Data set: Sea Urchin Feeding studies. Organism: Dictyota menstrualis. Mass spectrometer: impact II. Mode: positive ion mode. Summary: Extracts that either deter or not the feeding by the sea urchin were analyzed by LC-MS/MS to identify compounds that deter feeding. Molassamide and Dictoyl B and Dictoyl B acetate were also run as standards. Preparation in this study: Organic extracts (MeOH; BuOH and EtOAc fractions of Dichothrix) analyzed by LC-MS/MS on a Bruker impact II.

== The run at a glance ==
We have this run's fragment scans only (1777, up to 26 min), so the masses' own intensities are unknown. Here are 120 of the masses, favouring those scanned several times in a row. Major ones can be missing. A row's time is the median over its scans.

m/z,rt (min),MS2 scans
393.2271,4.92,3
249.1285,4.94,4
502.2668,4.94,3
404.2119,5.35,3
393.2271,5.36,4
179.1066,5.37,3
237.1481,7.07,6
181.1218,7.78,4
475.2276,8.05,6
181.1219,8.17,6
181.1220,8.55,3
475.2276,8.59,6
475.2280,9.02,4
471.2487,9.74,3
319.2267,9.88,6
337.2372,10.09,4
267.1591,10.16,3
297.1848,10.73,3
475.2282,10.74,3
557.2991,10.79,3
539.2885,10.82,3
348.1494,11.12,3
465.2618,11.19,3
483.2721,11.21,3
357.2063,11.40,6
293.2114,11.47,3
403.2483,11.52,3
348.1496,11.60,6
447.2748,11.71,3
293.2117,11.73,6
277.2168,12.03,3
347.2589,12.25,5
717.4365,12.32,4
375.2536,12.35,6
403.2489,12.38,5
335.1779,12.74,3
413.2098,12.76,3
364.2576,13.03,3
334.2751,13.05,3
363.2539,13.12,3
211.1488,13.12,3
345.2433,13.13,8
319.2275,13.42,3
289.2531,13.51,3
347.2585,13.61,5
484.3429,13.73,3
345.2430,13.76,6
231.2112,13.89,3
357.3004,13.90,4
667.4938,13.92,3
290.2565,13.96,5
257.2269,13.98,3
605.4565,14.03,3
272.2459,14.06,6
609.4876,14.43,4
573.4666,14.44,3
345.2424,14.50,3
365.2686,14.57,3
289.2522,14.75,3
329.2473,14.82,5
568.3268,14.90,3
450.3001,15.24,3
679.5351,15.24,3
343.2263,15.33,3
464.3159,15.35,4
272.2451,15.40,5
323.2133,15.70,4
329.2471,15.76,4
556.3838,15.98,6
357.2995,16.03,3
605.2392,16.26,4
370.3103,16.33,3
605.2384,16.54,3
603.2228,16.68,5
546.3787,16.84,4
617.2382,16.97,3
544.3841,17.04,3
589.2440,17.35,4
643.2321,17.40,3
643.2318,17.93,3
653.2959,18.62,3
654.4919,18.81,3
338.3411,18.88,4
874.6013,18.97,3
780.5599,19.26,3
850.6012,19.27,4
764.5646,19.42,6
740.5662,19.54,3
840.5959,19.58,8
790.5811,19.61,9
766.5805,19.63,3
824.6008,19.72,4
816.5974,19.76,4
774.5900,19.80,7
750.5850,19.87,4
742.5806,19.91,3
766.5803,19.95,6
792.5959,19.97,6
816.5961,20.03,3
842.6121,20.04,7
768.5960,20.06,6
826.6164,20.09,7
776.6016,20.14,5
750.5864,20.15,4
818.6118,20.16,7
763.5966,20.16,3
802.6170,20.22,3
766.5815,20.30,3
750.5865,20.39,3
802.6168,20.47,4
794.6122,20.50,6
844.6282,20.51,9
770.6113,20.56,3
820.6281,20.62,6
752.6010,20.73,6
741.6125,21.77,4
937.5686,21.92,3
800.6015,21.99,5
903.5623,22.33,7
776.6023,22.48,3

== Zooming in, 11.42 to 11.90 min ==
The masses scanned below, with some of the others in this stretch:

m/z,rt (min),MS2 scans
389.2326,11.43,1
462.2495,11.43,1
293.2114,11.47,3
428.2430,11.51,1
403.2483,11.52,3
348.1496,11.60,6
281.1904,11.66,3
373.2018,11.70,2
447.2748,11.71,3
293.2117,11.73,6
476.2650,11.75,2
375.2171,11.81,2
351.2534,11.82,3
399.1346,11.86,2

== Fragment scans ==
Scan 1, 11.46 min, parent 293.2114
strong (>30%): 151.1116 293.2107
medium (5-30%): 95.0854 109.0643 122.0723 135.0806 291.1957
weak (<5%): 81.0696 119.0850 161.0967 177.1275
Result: Tentative composition C18H29O3+. A better scan would help confirm this. (p = 0.86)

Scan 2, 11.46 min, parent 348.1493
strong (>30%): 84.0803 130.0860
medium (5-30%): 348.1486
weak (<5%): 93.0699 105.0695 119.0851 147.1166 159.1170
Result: Low-mass fragments fit 130.0860 C6H12NO2+, 84.0803 C5H10N+. Often a marker: 84.0803 (lysine or pipecolate immonium); isomers are possible.

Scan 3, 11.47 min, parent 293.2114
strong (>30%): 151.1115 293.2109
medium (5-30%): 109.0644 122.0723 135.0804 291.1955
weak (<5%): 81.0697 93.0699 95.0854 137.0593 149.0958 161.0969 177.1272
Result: Tentative composition C18H29O3+. A better scan would help confirm this. (p = 0.86)

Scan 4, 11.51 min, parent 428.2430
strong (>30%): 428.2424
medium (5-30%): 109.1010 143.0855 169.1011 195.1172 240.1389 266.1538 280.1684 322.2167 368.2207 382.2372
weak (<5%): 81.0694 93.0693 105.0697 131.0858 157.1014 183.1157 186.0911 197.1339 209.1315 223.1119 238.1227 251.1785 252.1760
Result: Ion formula C25H34NO5+; adduct and structure open. (p = 1.00)

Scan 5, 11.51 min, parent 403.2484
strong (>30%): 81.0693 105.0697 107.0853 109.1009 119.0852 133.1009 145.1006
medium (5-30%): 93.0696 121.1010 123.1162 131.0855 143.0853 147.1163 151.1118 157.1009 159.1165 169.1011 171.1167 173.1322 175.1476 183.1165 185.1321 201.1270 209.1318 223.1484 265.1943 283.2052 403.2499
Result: Likely formula C24H34O5 ([M+H]+, ion C24H35O5+). (p = 0.84)

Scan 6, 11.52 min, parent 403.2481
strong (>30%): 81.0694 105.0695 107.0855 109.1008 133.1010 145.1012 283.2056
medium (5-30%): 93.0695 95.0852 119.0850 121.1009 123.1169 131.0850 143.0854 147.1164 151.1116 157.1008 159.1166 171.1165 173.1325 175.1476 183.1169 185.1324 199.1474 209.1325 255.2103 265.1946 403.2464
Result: Likely formula C24H34O5 ([M+H]+, ion C24H35O5+). (p = 0.84)

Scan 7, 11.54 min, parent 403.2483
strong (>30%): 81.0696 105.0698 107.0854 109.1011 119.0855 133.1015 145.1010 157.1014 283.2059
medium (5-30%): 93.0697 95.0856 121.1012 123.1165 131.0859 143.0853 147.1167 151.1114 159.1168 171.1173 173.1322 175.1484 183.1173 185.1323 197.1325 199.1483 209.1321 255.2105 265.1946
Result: Likely formula C24H34O5 ([M+H]+, ion C24H35O5+). (p = 0.84)

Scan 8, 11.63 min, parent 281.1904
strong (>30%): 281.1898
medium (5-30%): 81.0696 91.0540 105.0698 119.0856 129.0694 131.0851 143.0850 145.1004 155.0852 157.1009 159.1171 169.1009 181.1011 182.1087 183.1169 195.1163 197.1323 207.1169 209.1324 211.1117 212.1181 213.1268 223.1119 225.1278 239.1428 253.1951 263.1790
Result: Ion formula C20H25O+; adduct and structure open. (p = 0.94)

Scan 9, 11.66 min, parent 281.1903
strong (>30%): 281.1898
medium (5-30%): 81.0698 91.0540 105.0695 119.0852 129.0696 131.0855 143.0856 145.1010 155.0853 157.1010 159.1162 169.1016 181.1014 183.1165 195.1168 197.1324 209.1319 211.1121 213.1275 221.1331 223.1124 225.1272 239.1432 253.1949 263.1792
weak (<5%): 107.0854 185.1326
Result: Ion formula C20H25O+; adduct and structure open. (p = 0.94)

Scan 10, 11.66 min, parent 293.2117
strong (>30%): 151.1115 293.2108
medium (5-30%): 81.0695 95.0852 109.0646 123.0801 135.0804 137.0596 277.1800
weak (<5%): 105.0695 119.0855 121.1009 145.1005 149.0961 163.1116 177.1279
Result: Likely formula C18H28O3 ([M+H]+, ion C18H29O3+). A better scan would help confirm this. (p = 0.74)

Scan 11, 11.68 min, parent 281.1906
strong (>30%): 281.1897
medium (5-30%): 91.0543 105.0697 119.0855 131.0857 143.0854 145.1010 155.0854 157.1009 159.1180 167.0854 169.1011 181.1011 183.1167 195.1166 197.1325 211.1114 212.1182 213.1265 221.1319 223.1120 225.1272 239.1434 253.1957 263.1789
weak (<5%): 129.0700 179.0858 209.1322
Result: Ion formula C20H25O+; adduct and structure open. (p = 0.94)

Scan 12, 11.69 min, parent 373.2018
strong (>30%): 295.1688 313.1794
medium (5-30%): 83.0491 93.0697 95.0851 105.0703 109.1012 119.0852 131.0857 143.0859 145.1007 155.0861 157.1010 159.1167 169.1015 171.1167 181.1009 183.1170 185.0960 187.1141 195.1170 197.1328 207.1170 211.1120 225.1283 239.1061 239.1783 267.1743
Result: Ion formula C22H29O5+; adduct and structure open. (p = 1.00)

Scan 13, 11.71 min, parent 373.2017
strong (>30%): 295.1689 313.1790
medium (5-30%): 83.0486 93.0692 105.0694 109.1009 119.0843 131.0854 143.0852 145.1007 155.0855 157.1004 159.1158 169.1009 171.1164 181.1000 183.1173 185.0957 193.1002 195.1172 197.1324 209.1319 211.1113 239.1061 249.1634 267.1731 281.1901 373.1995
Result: Ion formula C22H29O5+; adduct and structure open. (p = 1.00)

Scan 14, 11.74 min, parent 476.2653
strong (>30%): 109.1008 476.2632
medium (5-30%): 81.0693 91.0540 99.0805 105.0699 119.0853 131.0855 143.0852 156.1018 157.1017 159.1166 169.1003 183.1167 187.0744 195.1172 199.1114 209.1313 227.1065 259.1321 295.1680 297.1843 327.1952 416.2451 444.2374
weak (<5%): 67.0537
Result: Precursor loses CH4O to 444.2374, C2H4O2 to 416.2451. Low-mass fragments fit 156.1018 C8H14NO2+, 143.0852 C11H11+, 109.1008 C8H13+, 105.0699 C8H9+, 99.0805 C6H11O+.

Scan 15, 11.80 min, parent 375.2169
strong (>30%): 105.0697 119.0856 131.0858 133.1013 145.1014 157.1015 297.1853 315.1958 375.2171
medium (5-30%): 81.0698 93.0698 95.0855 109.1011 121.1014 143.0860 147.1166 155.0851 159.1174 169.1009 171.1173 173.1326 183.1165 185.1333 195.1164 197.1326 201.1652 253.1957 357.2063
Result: Ion formula C22H31O5+; adduct and structure open. (p = 1.00)

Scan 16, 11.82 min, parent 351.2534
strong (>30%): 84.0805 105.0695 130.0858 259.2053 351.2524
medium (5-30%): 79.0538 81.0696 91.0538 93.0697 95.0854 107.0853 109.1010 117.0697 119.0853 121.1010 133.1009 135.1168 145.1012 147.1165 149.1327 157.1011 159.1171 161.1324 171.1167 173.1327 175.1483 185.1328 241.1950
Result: Low-mass fragments fit 161.1324 C12H17+, 130.0858 C6H12NO2+, 119.0853 C9H11+, 105.0695 C8H9+, 84.0805 C5H10N+. Often a marker: 84.0805 (lysine or pipecolate immonium); isomers are possible.

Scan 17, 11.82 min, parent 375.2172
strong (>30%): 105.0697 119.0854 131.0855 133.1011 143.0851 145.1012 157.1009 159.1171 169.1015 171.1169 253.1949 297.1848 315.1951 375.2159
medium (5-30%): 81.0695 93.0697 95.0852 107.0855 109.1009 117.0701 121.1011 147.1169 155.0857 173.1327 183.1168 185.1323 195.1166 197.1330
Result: Ion formula C22H31O5+; adduct and structure open. (p = 1.00)

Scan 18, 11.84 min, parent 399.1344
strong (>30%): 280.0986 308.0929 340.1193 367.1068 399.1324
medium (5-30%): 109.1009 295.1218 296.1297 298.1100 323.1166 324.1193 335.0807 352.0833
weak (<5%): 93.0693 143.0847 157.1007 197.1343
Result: Likely formula C24H18N2O4 ([M+H]+, ion C24H19N2O4+). (p = 0.97) Class: Indoles and derivatives.

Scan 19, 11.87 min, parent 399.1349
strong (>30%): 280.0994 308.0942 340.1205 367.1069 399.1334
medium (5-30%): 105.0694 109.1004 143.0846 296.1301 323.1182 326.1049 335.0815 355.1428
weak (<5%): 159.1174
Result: Likely formula C24H18N2O4 ([M+H]+, ion C24H19N2O4+). (p = 0.98) Class: Indoles and derivatives.

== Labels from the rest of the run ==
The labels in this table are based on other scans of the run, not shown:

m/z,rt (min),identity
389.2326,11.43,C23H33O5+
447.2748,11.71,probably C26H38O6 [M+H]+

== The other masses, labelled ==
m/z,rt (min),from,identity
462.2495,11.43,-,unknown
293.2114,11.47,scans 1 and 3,tentatively C18H29O3+
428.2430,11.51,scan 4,C25H34NO5+
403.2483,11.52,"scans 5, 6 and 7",probably C24H34O5 [M+H]+
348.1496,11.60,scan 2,unknown
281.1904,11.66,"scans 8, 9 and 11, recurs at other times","C20H25O+ (perhaps background, or a peak's tail)"
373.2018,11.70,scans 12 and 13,C22H29O5+
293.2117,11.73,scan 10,probably C18H28O3 [M+H]+
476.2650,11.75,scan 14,unknown
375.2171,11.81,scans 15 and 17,C22H31O5+
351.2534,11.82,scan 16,unknown
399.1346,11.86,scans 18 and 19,probably C24H18N2O4 [M+H]+